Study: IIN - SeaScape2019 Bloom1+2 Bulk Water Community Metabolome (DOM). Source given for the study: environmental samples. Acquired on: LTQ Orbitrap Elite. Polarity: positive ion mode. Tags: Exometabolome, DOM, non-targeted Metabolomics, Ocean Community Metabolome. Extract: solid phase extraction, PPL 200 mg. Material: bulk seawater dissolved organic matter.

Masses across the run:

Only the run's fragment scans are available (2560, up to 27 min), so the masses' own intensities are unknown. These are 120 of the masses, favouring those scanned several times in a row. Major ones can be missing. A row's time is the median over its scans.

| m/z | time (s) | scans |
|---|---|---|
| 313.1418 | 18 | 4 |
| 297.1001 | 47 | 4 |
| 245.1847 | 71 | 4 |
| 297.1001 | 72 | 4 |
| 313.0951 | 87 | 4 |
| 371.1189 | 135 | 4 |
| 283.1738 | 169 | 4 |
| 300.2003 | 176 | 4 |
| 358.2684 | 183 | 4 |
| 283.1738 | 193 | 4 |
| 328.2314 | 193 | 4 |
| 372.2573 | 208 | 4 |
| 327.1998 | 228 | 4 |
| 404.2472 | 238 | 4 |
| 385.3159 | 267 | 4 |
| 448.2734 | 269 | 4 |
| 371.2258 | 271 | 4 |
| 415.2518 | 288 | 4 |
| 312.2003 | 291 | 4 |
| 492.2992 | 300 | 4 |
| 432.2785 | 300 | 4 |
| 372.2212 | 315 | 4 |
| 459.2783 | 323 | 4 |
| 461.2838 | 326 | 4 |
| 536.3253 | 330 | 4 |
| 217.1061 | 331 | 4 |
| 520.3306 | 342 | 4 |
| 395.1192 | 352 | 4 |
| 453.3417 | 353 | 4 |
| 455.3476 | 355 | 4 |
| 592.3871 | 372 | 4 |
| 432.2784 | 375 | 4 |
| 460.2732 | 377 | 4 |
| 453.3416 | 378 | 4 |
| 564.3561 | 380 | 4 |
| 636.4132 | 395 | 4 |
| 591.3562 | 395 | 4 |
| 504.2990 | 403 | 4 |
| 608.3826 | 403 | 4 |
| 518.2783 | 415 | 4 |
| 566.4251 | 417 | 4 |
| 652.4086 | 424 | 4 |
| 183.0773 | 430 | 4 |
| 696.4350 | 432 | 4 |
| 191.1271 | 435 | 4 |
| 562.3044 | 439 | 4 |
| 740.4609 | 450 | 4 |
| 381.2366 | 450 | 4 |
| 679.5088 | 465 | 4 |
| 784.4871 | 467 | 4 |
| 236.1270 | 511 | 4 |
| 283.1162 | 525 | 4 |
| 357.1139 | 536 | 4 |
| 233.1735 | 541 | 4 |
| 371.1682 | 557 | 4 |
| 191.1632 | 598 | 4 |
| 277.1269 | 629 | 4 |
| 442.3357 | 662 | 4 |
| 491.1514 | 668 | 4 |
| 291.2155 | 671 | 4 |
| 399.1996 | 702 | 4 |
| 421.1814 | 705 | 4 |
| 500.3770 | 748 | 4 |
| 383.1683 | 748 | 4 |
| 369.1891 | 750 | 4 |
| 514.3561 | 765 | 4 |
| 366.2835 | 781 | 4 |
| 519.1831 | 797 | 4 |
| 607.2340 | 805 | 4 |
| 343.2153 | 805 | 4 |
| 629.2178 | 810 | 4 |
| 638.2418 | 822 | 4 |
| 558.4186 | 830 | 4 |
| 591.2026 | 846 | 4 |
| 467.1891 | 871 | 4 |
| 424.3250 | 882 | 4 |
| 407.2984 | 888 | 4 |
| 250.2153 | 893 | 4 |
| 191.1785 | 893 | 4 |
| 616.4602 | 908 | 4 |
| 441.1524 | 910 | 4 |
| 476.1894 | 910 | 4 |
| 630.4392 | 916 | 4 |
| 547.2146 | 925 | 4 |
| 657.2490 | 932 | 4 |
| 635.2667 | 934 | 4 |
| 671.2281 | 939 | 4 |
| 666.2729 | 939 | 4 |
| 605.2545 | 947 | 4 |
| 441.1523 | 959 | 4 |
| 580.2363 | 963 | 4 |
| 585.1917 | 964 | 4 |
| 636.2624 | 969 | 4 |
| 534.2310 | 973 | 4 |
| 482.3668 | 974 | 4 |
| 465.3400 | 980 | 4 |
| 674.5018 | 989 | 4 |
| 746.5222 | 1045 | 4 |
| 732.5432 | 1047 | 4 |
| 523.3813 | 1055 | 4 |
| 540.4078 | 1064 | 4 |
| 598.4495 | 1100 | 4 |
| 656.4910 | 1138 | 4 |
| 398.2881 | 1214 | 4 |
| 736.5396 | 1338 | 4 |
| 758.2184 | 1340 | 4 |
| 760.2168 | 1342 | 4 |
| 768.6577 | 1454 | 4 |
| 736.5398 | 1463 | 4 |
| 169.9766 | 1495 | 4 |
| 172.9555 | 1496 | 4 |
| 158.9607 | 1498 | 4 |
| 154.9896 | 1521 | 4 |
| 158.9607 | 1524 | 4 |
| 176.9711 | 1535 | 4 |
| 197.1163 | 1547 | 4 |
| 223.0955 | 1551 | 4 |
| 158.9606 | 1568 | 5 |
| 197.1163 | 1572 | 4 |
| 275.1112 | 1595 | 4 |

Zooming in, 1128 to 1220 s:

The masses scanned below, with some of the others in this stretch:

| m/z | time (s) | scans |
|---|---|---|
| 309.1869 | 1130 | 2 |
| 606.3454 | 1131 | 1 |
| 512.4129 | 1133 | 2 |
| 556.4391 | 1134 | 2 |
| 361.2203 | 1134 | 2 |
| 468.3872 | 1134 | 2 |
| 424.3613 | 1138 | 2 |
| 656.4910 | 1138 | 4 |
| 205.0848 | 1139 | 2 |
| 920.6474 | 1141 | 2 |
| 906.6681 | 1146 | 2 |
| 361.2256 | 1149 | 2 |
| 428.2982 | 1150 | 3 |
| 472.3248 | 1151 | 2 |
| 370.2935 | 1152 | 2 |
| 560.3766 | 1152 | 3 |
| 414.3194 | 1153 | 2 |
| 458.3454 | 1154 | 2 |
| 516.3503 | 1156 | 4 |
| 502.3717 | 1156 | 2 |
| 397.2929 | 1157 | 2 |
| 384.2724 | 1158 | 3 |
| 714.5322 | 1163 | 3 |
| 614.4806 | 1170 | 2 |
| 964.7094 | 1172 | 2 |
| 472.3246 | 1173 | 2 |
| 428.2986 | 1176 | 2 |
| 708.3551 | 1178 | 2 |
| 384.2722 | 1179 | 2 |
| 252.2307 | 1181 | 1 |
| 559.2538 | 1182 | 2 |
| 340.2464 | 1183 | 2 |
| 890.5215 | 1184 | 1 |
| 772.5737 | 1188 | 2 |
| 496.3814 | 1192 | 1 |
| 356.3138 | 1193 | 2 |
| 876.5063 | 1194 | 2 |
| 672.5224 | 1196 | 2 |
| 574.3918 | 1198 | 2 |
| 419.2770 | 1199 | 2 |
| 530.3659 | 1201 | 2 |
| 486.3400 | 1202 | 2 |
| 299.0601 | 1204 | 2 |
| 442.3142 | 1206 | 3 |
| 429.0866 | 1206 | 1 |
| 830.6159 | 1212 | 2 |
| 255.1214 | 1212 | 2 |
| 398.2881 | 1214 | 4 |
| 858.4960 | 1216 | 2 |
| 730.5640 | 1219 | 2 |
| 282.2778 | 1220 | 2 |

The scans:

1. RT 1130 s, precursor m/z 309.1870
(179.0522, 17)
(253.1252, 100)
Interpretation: Tentative composition C18H29O2S+. Estimated probability 0.68.
Assigned peaks: m/z 253.1252 C14H21O2S+ (C4H8 lost) | m/z 179.0522 C10H11OS+ (C8H18O lost)

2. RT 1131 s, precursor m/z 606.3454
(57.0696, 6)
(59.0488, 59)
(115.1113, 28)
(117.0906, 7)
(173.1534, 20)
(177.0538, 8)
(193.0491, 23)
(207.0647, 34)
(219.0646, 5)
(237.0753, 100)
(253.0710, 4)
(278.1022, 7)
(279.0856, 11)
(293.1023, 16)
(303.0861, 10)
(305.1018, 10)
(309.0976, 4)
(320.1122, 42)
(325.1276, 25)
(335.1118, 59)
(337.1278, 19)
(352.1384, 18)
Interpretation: Tentative composition C29H52NO12+. Estimated probability 0.60.
Assigned peaks: m/z 325.1276 C16H21O7+ | m/z 320.1122 C16H18NO6+ | m/z 305.1018 C16H17O6+ | m/z 303.0861 C16H15O6+ | m/z 279.0856 C14H15O6+ | m/z 278.1022 C14H16NO5+ | m/z 237.0753 C12H13O5+ | m/z 219.0646 C12H11O4+ | m/z 207.0647 C11H11O4+ | m/z 193.0491 C10H9O4+ | m/z 177.0538 C10H9O3+ | m/z 173.1534 C10H21O2+ | m/z 117.0906 C6H13O2+ | m/z 115.1113 C7H15O+ | m/z 59.0488 C3H7O+ | m/z 57.0696 C4H9+

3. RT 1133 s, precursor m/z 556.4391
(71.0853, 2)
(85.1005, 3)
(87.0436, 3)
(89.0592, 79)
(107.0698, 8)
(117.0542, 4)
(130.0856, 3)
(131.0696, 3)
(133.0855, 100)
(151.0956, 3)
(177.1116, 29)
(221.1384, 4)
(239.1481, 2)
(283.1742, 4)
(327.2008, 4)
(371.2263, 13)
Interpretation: Likely Octaethylene glycol monododecyl ether, CCCCCCCCCCCCOCCOCCOCCOCCOCCOCCOCCOCCO or a close isomer (C28H58O9, [M+NH4]+). Estimated probability 0.70.
Assigned peaks: m/z 371.2263 C16H35O9+ (C12H27N lost) | m/z 327.2008 C14H31O8+ | m/z 283.1742 C12H27O7+ | m/z 177.1116 C8H17O4+ | m/z 133.0855 C6H13O3+ | m/z 107.0698 C4H11O3+ | m/z 89.0592 C4H9O2+

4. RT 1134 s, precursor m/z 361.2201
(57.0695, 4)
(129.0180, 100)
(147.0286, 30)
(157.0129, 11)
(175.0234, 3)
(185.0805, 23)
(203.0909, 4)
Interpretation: Likely Tributyl citrate, CCCCOC(=O)CC(O)(CC(=O)OCCCC)C(=O)OCCCC (C18H32O7, [M+H]+). Estimated probability 0.81.
Assigned peaks: m/z 203.0909 C9H15O5+ (C9H18O2 lost) | m/z 185.0805 C9H13O4+ (C9H20O3 lost) | m/z 157.0129 C6H5O5+ | m/z 147.0286 C5H7O5+ | m/z 129.0180 C5H5O4+ | m/z 57.0695 C4H9+
Possible structures for C18H32O7 [M+H]+ (probability): Tributyl citrate, CCCCOC(=O)CC(O)(CC(=O)OCCCC)C(=O)OCCCC (81%) | tris(2-methylpropyl) 2-hydroxypropane-1,2,3-tricarboxylate, CC(C)COC(=O)CC(O)(CC(=O)OCC(C)C)C(=O)OCC(C)C (5%) | none of these (14%)

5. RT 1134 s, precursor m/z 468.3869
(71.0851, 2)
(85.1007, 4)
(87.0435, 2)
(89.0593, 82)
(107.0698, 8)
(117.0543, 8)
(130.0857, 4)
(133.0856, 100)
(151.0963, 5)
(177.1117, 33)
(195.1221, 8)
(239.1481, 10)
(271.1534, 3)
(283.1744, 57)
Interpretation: C24H54NO7+; most likely C24H50O7 as [M+NH4]+. No structure assigned. Estimated probability 0.84.
Assigned peaks: m/z 283.1744 C12H27O7+ (C12H27N lost) | m/z 239.1481 C10H23O6+ | m/z 195.1221 C8H19O5+ | m/z 151.0963 C6H15O4+ | m/z 117.0543 C5H9O3+ | m/z 107.0698 C4H11O3+
Possible structures for C24H50O7 [M+NH4]+ (probability): Hexaethylene glycol monododecyl ether, CCCCCCCCCCCCOCCOCCOCCOCCOCCOCCO (38%) | CCCCCCCCCCC(C)OCCOCCOCCOCCOCCOCCO (in silico) (5%) | none of these (57%)

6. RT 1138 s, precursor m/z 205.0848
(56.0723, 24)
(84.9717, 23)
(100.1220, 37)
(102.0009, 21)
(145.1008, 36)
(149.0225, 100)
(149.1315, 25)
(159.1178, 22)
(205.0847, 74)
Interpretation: C12H13O3+; most likely C12H12O3 as [M+H]+. No structure assigned.

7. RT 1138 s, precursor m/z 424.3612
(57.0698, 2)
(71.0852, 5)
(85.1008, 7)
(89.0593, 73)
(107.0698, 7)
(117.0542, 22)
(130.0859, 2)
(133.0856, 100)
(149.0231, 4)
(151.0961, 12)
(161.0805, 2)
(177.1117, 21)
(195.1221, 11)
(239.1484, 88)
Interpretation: Likely Laureth-5, CCCCCCCCCCCCOCCOCCOCCOCCOCCO or a close isomer (C22H46O6, [M+NH4]+). Estimated probability 0.76.
Assigned peaks: m/z 239.1484 C10H23O6+ (C12H27N lost) | m/z 195.1221 C8H19O5+ | m/z 151.0961 C6H15O4+ | m/z 117.0542 C5H9O3+ | m/z 107.0698 C4H11O3+ | m/z 85.1008 C6H13+ | m/z 71.0852 C5H11+
Possible structures for C22H46O6 [M+NH4]+ (probability): Laureth-5, CCCCCCCCCCCCOCCOCCOCCOCCOCCO (48%) | CCCCCCCCCCC(C)OCCOCCOCCOCCOCCO (17%) | CCCCCCCCCC(CC)OCCOCCOCCOCCOCCO (9%) | CCCCCCCC(CCCC)OCCOCCOCCOCCOCCO (4%) | none of these (22%)

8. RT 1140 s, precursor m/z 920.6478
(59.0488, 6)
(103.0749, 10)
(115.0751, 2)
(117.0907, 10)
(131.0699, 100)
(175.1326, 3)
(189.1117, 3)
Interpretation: Tentative composition C45H94NO17+. Estimated probability 0.66.
Assigned peaks: m/z 131.0699 C6H11O3+ | m/z 117.0907 C6H13O2+ | m/z 103.0749 C5H11O2+ | m/z 59.0488 C3H7O+
Possible structures for C45H90O17 [M+NH4]+ (probability): CC(O)COC(C)COC(C)COC(C)COC(C)COC(C)COC(C)COC(C)COC(C)COC(C)COC(C)COC(C)COC(C)COC(C)COC(C)C(=O)O (in silico) (12%) | CC(O)COC(C)COC(C)COC(C)COC(C)COC(C)COC(C)COC(C)COC(C)COC(C)COC(C)COC(C)COC(C)COC(C)COCCC(=O)O (5%) | none of these (83%)

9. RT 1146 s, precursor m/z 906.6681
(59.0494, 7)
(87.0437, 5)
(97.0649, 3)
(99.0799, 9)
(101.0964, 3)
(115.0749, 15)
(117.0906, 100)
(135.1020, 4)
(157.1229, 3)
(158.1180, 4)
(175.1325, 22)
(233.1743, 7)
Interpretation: Likely CC(O)COC(C)COC(C)COC(C)COC(C)COC(C)COC(C)COC(C)COC(C)COC(C)COC(C)COC(C)COC(C)COC(C)COC(C)CO (C45H92O16, [M+NH4]+). Estimated probability 0.76.
Assigned peaks: m/z 233.1743 C12H25O4+ | m/z 175.1325 C9H19O3+ | m/z 135.1020 C6H15O3+ | m/z 117.0906 C6H13O2+ | m/z 115.0749 C6H11O2+ | m/z 99.0799 C6H11O+ | m/z 87.0437 C4H7O2+ | m/z 59.0494 C3H7O+
Possible structures for C45H92O16 [M+NH4]+ (probability): CC(O)COC(C)COC(C)COC(C)COC(C)COC(C)COC(C)COC(C)COC(C)COC(C)COC(C)COC(C)COC(C)COC(C)COC(C)CO (76%) | none of these (24%)

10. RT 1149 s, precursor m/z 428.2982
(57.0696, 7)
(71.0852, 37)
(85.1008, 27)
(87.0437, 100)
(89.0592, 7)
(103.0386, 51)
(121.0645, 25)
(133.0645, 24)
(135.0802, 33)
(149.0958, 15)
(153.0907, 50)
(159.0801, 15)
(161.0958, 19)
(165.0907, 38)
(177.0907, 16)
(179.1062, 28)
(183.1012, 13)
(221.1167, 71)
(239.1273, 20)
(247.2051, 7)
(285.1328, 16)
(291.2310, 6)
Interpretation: Tentatively 2-[2-[2-[2-(4-nonylphenoxy)ethoxy]ethoxy]ethoxy]acetic acid, CCCCCCCCCc1ccc(OCCOCCOCCOCC(=O)O)cc1 or a related isomer (C23H38O6, [M+NH4]+). Estimated probability 0.51.
Assigned peaks: m/z 291.2310 C19H31O2+ (C4H11NO4 lost) | m/z 285.1328 C14H21O6+ (C9H21N lost) | m/z 247.2051 C17H27O+ (C6H15NO5 lost) | m/z 239.1273 C13H19O4+ (C10H23NO2 lost) | m/z 221.1167 C13H17O3+ | m/z 183.1012 C10H15O3+ | m/z 179.1062 C11H15O2+ | m/z 177.0907 C11H13O2+ | m/z 165.0907 C10H13O2+ | m/z 161.0958 C11H13O+ | m/z 159.0801 C11H11O+ | m/z 153.0907 C9H13O2+ | m/z 149.0958 C10H13O+ | m/z 135.0802 C9H11O+ | m/z 133.0645 C9H9O+ | m/z 121.0645 C8H9O+ | m/z 103.0386 C4H7O3+ | m/z 87.0437 C4H7O2+ | m/z 85.1008 C6H13+ | m/z 71.0852 C5H11+ | m/z 57.0696 C4H9+
Possible structures for C23H38O6 [M+NH4]+ (probability): 2-[2-[2-[2-(4-nonylphenoxy)ethoxy]ethoxy]ethoxy]acetic acid, CCCCCCCCCc1ccc(OCCOCCOCCOCC(=O)O)cc1 (11%) | CCC(C)CCC(CC)c1ccc(OCCOCCOCCOCC(=O)O)cc1 (8%) | none of these (81%)

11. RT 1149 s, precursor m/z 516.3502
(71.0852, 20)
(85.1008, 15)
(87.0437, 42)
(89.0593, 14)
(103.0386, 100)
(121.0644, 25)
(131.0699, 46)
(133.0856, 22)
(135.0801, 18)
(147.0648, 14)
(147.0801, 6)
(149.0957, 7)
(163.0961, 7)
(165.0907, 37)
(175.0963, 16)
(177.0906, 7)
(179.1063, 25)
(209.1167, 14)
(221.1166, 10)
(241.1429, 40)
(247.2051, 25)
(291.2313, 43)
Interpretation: Tentatively CCCCCCCCCc1ccc(OCCOCCOCCOCCOCCOCC(=O)O)cc1 or a related isomer (C27H46O8, [M+NH4]+). Estimated probability 0.52.
Assigned peaks: m/z 291.2313 C19H31O2+ | m/z 247.2051 C17H27O+ | m/z 241.1429 C13H21O4+ | m/z 221.1166 C13H17O3+ | m/z 209.1167 C12H17O3+ | m/z 179.1063 C11H15O2+ | m/z 177.0906 C11H13O2+ | m/z 175.0963 C8H15O4+ | m/z 165.0907 C10H13O2+ | m/z 163.0961 C7H15O4+ | m/z 149.0957 C10H13O+ | m/z 147.0801 C10H11O+ | m/z 147.0648 C6H11O4+ | m/z 135.0801 C9H11O+ | m/z 131.0699 C6H11O3+ | m/z 121.0644 C8H9O+ | m/z 103.0386 C4H7O3+ | m/z 87.0437 C4H7O2+ | m/z 85.1008 C6H13+ | m/z 71.0852 C5H11+
Possible structures for C27H46O8 [M+NH4]+ (probability): CCCCCCCCCc1ccc(OCCOCCOCCOCCOCCOCC(=O)O)cc1 (42%) | CCC(C)CCC(CC)c1ccc(OCCOCCOCCOCCOCCOCC(=O)O)cc1 (8%) | none of these (50%)

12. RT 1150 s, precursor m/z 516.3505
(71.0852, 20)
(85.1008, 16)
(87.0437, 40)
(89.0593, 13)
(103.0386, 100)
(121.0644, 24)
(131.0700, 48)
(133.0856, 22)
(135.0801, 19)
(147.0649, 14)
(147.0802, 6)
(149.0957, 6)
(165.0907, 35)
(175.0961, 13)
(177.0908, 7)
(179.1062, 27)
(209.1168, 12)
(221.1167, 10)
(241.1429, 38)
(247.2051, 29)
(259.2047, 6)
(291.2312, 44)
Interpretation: Tentatively CCCCCCCCCc1ccc(OCCOCCOCCOCCOCCOCC(=O)O)cc1 or a related isomer (C27H46O8, [M+NH4]+). Estimated probability 0.52.
Assigned peaks: m/z 291.2312 C19H31O2+ | m/z 259.2047 C18H27O+ | m/z 247.2051 C17H27O+ | m/z 241.1429 C13H21O4+ | m/z 221.1167 C13H17O3+ | m/z 209.1168 C12H17O3+ | m/z 179.1062 C11H15O2+ | m/z 177.0908 C11H13O2+ | m/z 175.0961 C8H15O4+ | m/z 165.0907 C10H13O2+ | m/z 149.0957 C10H13O+ | m/z 147.0802 C10H11O+ | m/z 147.0649 C6H11O4+ | m/z 135.0801 C9H11O+ | m/z 131.0700 C6H11O3+ | m/z 121.0644 C8H9O+ | m/z 103.0386 C4H7O3+ | m/z 87.0437 C4H7O2+ | m/z 85.1008 C6H13+ | m/z 71.0852 C5H11+
Possible structures for C27H46O8 [M+NH4]+ (probability): CCCCCCCCCc1ccc(OCCOCCOCCOCCOCCOCC(=O)O)cc1 (42%) | CCC(C)CCC(CC)c1ccc(OCCOCCOCCOCCOCCOCC(=O)O)cc1 (8%) | none of these (50%)

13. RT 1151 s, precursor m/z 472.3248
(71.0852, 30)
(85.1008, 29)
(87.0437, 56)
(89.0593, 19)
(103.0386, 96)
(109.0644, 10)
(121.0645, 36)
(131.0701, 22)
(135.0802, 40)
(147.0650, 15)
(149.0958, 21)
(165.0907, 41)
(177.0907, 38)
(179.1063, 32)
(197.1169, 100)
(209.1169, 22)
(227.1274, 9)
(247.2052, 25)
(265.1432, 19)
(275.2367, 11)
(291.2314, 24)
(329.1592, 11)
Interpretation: Tentatively CCCCCCCCCc1ccc(OCCOCCOCCOCCOCC(=O)O)cc1 or a related isomer (C25H42O7, [M+NH4]+). Estimated probability 0.52.
Assigned peaks: m/z 329.1592 C16H25O7+ (C9H21N lost) | m/z 291.2314 C19H31O2+ (C6H15NO5 lost) | m/z 275.2367 C19H31O+ (C6H15NO6 lost) | m/z 247.2052 C17H27O+ | m/z 227.1274 C12H19O4+ | m/z 209.1169 C12H17O3+ | m/z 197.1169 C11H17O3+ | m/z 179.1063 C11H15O2+ | m/z 177.0907 C11H13O2+ | m/z 165.0907 C10H13O2+ | m/z 149.0958 C10H13O+ | m/z 147.0650 C6H11O4+ | m/z 135.0802 C9H11O+ | m/z 131.0701 C6H11O3+ | m/z 121.0645 C8H9O+ | m/z 109.0644 C7H9O+ | m/z 103.0386 C4H7O3+ | m/z 87.0437 C4H7O2+ | m/z 85.1008 C6H13+ | m/z 71.0852 C5H11+
Possible structures for C25H42O7 [M+NH4]+ (probability): CCCCCCCCCc1ccc(OCCOCCOCCOCCOCC(=O)O)cc1 (21%) | CCC(C)CCC(CC)c1ccc(OCCOCCOCCOCCOCC(=O)O)cc1 (9%) | CCCCCCC(C)(C)c1ccc(OCCOCCOCCOCCOCC(=O)O)cc1 (in silico) (5%) | none of these (65%)

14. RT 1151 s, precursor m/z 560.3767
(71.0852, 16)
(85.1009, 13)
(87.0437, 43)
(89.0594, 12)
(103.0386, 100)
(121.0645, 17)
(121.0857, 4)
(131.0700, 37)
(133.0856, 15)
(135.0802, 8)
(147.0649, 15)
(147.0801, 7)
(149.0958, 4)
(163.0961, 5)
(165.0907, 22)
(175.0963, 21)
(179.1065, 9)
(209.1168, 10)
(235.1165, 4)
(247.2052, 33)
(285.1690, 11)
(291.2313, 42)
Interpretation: Tentatively CCCCCCCCCc1ccc(OCCOCCOCCOCCOCCOCCOCC(=O)O)cc1 or a related isomer (C29H50O9, [M+NH4]+). Estimated probability 0.52.
Assigned peaks: m/z 291.2313 C19H31O2+ | m/z 285.1690 C15H25O5+ | m/z 247.2052 C17H27O+ | m/z 209.1168 C12H17O3+ | m/z 179.1065 C11H15O2+ | m/z 175.0963 C8H15O4+ | m/z 165.0907 C10H13O2+ | m/z 163.0961 C7H15O4+ | m/z 147.0801 C10H11O+ | m/z 147.0649 C6H11O4+ | m/z 135.0802 C9H11O+ | m/z 133.0856 C6H13O3+ | m/z 131.0700 C6H11O3+ | m/z 121.0645 C8H9O+ | m/z 103.0386 C4H7O3+ | m/z 89.0594 C4H9O2+ | m/z 87.0437 C4H7O2+ | m/z 85.1009 C6H13+ | m/z 71.0852 C5H11+
Possible structures for C29H50O9 [M+NH4]+ (probability): CCCCCCCCCc1ccc(OCCOCCOCCOCCOCCOCCOCC(=O)O)cc1 (36%) | CCC(C)CCC(CC)c1ccc(OCCOCCOCCOCCOCCOCCOCC(=O)O)cc1 (8%) | none of these (56%)

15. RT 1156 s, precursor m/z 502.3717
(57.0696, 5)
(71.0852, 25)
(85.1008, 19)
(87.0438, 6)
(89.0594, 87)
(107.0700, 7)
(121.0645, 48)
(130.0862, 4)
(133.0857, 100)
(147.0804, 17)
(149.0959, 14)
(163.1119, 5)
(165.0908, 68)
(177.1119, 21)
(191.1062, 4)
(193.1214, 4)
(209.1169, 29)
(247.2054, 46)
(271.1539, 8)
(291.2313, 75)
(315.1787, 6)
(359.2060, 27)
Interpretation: The ion is C27H52NO7+. Estimated probability 1.00.
Assigned peaks: m/z 359.2060 C18H31O7+ (C9H21N lost) | m/z 315.1787 C16H27O6+ (C11H25NO lost) | m/z 271.1539 C14H23O5+ | m/z 247.2054 C17H27O+ | m/z 209.1169 C12H17O3+ | m/z 193.1214 C12H17O2+ | m/z 165.0908 C10H13O2+ | m/z 163.1119 C11H15O+ | m/z 149.0959 C10H13O+ | m/z 147.0804 C10H11O+ | m/z 121.0645 C8H9O+ | m/z 107.0700 C4H11O3+ | m/z 87.0438 C4H7O2+ | m/z 85.1008 C6H13+ | m/z 71.0852 C5H11+ | m/z 57.0696 C4H9+

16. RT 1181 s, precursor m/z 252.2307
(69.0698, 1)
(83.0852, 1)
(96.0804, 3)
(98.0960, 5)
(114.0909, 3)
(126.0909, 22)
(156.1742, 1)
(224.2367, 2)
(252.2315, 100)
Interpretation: The ion is C16H30NO+. Estimated probability 0.98.
Assigned peaks: m/z 252.2315 C16H30NO+ precursor | m/z 224.2367 C15H30N+ (CO lost) | m/z 126.0909 C7H12NO+ (C9H18 lost) | m/z 114.0909 C6H12NO+ (C10H18 lost) | m/z 98.0960 C6H12N+ (C10H18O lost) | m/z 96.0804 C6H10N+ (C10H20O lost)
Possible structures (probability): CCCCCC=CCCCNCCCCCC(=O)O as [M+H-H2O]+ (in silico) (6%) | 1-[(E)-dec-1-enyl]azepan-2-one, CCCCCCCCC=CN1CCCCCC1=O as [M+H]+ (5%) | none of these (89%)

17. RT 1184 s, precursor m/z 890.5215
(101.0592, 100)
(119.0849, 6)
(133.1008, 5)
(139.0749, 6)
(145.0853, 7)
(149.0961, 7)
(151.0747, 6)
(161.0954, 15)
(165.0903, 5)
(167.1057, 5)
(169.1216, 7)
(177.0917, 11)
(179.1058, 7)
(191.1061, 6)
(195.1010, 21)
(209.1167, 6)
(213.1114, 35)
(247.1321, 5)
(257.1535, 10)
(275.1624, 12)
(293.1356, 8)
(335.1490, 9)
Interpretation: C48H76NO14+; most likely C48H72O14 as [M+NH4]+. No structure assigned. Estimated probability 0.93.
Assigned peaks: m/z 335.1490 C18H23O6+ | m/z 275.1624 C17H23O3+ | m/z 257.1535 C17H21O2+ | m/z 247.1321 C15H19O3+ | m/z 213.1114 C11H17O4+ | m/z 209.1167 C12H17O3+ | m/z 195.1010 C11H15O3+ | m/z 191.1061 C12H15O2+ | m/z 179.1058 C11H15O2+ | m/z 169.1216 C10H17O2+ | m/z 167.1057 C10H15O2+ | m/z 165.0903 C10H13O2+ | m/z 161.0954 C11H13O+ | m/z 151.0747 C9H11O2+ | m/z 149.0961 C10H13O+ | m/z 145.0853 C7H13O3+ | m/z 139.0749 C8H11O2+ | m/z 133.1008 C10H13+ | m/z 119.0849 C9H11+ | m/z 101.0592 C5H9O2+

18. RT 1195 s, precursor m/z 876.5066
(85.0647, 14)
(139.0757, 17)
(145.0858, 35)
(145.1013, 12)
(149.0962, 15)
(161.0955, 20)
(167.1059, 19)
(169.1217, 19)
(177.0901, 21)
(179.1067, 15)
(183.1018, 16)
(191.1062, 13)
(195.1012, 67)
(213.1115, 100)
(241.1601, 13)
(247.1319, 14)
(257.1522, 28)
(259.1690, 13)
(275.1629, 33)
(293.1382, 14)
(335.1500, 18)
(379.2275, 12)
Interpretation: Tentative: pectenotoxin 2 (C47H70O14, [M+NH4]+), CC1=CC(C)CC2(C)CCC(O2)C23CCC(C)(CC(O2)C2OC(C)(CC2=O)C(O)C2CCC4(CCCC(O4)C(C)C(=O)OC4CC(C5(O)OCCC(C)C5O)OC4C=C1)O2)O3, or a close isomer.
Assigned peaks: m/z 379.2275 C28H29N+• | m/z 293.1382 C16H21O5+ | m/z 275.1629 C17H23O3+ | m/z 259.1690 C17H23O2+ | m/z 257.1522 C17H21O2+ | m/z 247.1319 C15H19O3+ | m/z 213.1115 C11H17O4+ | m/z 195.1012 C11H15O3+ | m/z 191.1062 C12H15O2+ | m/z 183.1018 C10H15O3+ | m/z 179.1067 C11H15O2+ | m/z 177.0901 C11H13O2+ | m/z 169.1217 C10H17O2+ | m/z 167.1059 C10H15O2+ | m/z 161.0955 C11H13O+ | m/z 149.0962 C10H13O+ | m/z 139.0757 C8H11O2+ | m/z 85.0647 C5H9O+

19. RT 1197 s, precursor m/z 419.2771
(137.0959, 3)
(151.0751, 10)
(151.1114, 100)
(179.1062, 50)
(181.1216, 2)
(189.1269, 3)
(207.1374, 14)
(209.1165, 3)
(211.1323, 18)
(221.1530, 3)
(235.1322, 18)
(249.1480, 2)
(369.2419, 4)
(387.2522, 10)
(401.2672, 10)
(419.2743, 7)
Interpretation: The ion is C25H39O5+. Estimated probability 0.99.
Assigned peaks: m/z 419.2743 C25H39O5+ precursor | m/z 401.2672 C25H37O4+ (H2O lost) | m/z 387.2522 C24H35O4+ (CH4O lost) | m/z 235.1322 C14H19O3+ (C11H20O2 lost) | m/z 211.1323 C12H19O3+ | m/z 207.1374 C13H19O2+ | m/z 179.1062 C11H15O2+ | m/z 151.1114 C10H15O+ | m/z 151.0751 C9H11O2+

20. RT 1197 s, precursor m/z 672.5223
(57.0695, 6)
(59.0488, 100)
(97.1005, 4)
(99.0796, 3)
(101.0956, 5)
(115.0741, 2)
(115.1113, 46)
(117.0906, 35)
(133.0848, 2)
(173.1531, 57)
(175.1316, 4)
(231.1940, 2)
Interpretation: C34H74NO11+; most likely C34H70O11 as [M+NH4]+. No structure assigned. Estimated probability 0.96.
Assigned peaks: m/z 173.1531 C10H21O2+ | m/z 117.0906 C6H13O2+ | m/z 115.1113 C7H15O+ | m/z 101.0956 C6H13O+ | m/z 59.0488 C3H7O+ | m/z 57.0695 C4H9+
Possible structures for C34H70O11 [M+NH4]+ (probability): CCCCOC(C)COC(C)COC(C)COC(C)COC(C)COC(C)COC(C)COC(C)COC(C)COC(C)CO (20%) | CCCCOCC(C)OCC(C)OCC(C)OCC(C)OCC(C)OCC(C)OCC(C)OCC(C)OCC(C)OCC(C)O (in silico) (18%) | none of these (62%)

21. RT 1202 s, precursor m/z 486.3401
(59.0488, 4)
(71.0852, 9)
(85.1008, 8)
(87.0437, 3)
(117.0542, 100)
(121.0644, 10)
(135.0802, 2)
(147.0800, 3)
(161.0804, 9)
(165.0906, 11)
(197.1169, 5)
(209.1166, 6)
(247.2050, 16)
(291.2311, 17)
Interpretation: The ion is C26H48NO7+. Estimated probability 1.00.
Assigned peaks: m/z 291.2311 C19H31O2+ (C7H17NO5 lost) | m/z 247.2050 C17H27O+ | m/z 209.1166 C12H17O3+ | m/z 197.1169 C11H17O3+ | m/z 165.0906 C10H13O2+ | m/z 161.0804 C7H13O4+ | m/z 121.0644 C8H9O+ | m/z 117.0542 C5H9O3+ | m/z 85.1008 C6H13+ | m/z 71.0852 C5H11+

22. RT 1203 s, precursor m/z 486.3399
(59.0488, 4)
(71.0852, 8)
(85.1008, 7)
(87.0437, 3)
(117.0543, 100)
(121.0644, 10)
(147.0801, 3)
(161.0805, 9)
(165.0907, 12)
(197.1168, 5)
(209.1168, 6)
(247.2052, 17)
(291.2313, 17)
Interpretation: The ion is C26H48NO7+. Estimated probability 1.00.
Assigned peaks: m/z 291.2313 C19H31O2+ (C7H17NO5 lost) | m/z 247.2052 C17H27O+ | m/z 209.1168 C12H17O3+ | m/z 197.1168 C11H17O3+ | m/z 165.0907 C10H13O2+ | m/z 161.0805 C7H13O4+ | m/z 121.0644 C8H9O+ | m/z 117.0543 C5H9O3+ | m/z 85.1008 C6H13+ | m/z 71.0852 C5H11+

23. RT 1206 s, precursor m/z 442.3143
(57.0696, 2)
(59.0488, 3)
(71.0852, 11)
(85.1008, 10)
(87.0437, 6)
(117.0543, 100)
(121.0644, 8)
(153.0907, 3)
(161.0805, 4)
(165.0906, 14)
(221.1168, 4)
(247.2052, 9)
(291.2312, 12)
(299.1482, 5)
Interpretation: The ion is C24H44NO6+. Estimated probability 1.00.
Assigned peaks: m/z 299.1482 C15H23O6+ (C9H21N lost) | m/z 291.2312 C19H31O2+ (C5H13NO4 lost) | m/z 247.2052 C17H27O+ (C7H17NO5 lost) | m/z 221.1168 C13H17O3+ | m/z 165.0906 C10H13O2+ | m/z 121.0644 C8H9O+ | m/z 117.0543 C5H9O3+ | m/z 87.0437 C4H7O2+ | m/z 85.1008 C6H13+ | m/z 71.0852 C5H11+

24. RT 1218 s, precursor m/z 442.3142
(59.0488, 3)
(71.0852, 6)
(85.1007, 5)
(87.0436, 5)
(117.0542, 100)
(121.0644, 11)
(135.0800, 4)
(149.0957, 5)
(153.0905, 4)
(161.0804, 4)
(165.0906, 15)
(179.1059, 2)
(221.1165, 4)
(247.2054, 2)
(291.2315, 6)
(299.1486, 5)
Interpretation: The ion is C24H44NO6+. Estimated probability 1.00. Class: Phenol ethers.
Assigned peaks: m/z 299.1486 C15H23O6+ (C9H21N lost) | m/z 291.2315 C19H31O2+ (C5H13NO4 lost) | m/z 165.0906 C10H13O2+ | m/z 149.0957 C10H13O+ | m/z 135.0800 C9H11O+ | m/z 121.0644 C8H9O+ | m/z 117.0542 C5H9O3+ | m/z 87.0436 C4H7O2+ | m/z 85.1007 C6H13+ | m/z 71.0852 C5H11+

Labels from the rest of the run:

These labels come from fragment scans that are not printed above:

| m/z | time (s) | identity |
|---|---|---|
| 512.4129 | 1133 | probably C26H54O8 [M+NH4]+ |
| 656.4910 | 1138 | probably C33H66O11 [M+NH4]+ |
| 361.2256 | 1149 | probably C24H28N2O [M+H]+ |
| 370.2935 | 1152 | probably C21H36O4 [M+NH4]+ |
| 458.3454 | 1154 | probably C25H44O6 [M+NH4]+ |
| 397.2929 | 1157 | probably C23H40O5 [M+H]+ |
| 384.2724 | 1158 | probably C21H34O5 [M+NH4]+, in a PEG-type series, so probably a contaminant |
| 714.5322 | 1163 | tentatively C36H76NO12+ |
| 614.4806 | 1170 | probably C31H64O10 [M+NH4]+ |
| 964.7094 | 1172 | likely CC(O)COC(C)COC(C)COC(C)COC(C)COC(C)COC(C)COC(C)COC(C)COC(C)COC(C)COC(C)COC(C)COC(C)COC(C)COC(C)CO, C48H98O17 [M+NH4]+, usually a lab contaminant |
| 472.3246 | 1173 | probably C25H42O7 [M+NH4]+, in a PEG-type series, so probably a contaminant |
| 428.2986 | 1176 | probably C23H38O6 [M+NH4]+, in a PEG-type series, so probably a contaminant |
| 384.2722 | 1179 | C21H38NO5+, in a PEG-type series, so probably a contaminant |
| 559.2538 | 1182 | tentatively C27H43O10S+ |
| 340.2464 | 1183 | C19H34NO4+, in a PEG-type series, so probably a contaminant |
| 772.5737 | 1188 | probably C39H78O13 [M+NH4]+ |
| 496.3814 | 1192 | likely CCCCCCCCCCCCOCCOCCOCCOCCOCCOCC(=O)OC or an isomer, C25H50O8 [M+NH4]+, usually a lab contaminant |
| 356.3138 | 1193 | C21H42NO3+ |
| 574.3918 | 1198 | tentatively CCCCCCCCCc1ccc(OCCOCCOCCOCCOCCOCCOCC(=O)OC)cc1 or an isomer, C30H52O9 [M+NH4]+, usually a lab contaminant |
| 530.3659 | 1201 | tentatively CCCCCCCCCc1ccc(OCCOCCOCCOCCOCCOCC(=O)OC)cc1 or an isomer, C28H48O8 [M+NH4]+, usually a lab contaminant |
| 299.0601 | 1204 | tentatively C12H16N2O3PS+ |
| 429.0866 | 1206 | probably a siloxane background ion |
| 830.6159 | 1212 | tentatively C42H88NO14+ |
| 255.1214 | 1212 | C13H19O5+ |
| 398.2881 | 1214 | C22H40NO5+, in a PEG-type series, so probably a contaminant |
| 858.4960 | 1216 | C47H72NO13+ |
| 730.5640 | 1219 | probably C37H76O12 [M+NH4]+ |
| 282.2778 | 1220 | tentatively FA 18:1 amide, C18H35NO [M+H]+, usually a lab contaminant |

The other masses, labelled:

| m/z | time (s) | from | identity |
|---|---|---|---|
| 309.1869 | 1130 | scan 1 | tentatively C18H29O2S+ |
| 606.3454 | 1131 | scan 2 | tentatively C29H52NO12+ |
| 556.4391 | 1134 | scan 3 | likely Octaethylene glycol monododecyl ether or an isomer, C28H58O9 [M+NH4]+, usually a lab contaminant |
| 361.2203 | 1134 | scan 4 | likely Tributyl citrate, C18H32O7 [M+H]+, usually a lab contaminant |
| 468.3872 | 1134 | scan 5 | probably C24H50O7 [M+NH4]+ |
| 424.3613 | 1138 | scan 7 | likely Laureth-5 or an isomer, C22H46O6 [M+NH4]+, usually a lab contaminant |
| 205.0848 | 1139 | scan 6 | probably C12H12O3 [M+H]+ |
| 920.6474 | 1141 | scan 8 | tentatively C45H94NO17+ |
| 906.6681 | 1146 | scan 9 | likely CC(O)COC(C)COC(C)COC(C)COC(C)COC(C)COC(C)COC(C)COC(C)COC(C)COC(C)COC(C)COC(C)COC(C)COC(C)CO, C45H92O16 [M+NH4]+, usually a lab contaminant |
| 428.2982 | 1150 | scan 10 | tentatively 2-[2-[2-[2-(4-nonylphenoxy)ethoxy]ethoxy]ethoxy]acetic acid or an isomer, C23H38O6 [M+NH4]+, usually a lab contaminant |
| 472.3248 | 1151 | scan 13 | tentatively CCCCCCCCCc1ccc(OCCOCCOCCOCCOCC(=O)O)cc1 or an isomer, C25H42O7 [M+NH4]+, usually a lab contaminant |
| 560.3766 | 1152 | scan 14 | tentatively CCCCCCCCCc1ccc(OCCOCCOCCOCCOCCOCCOCC(=O)O)cc1 or an isomer, C29H50O9 [M+NH4]+, usually a lab contaminant |
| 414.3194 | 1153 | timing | probably [M+NH4]+ of the molecule that gives 397.2929 (C23H40O5) |
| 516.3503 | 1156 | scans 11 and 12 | tentatively CCCCCCCCCc1ccc(OCCOCCOCCOCCOCCOCC(=O)O)cc1 or an isomer, C27H46O8 [M+NH4]+, usually a lab contaminant |
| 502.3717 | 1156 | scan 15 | C27H52NO7+ |
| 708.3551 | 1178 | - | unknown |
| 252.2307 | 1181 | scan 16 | C16H30NO+ |
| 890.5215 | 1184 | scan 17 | probably C48H72O14 [M+NH4]+ |
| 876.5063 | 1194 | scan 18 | tentatively pectenotoxin 2 or an isomer, C47H70O14 [M+NH4]+ |
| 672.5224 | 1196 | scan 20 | probably C34H70O11 [M+NH4]+ |
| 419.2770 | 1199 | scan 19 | C25H39O5+ |
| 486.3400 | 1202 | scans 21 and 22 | C26H48NO7+, in a PEG-type series, so probably a contaminant |
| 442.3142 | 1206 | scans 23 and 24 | C24H44NO6+, in a PEG-type series, so probably a contaminant |

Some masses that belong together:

- At 1157 s, 2 masses probably come from one molecule, C23H40O5: 397.2929 [M+H]+ and 414.3194 [M+NH4]+.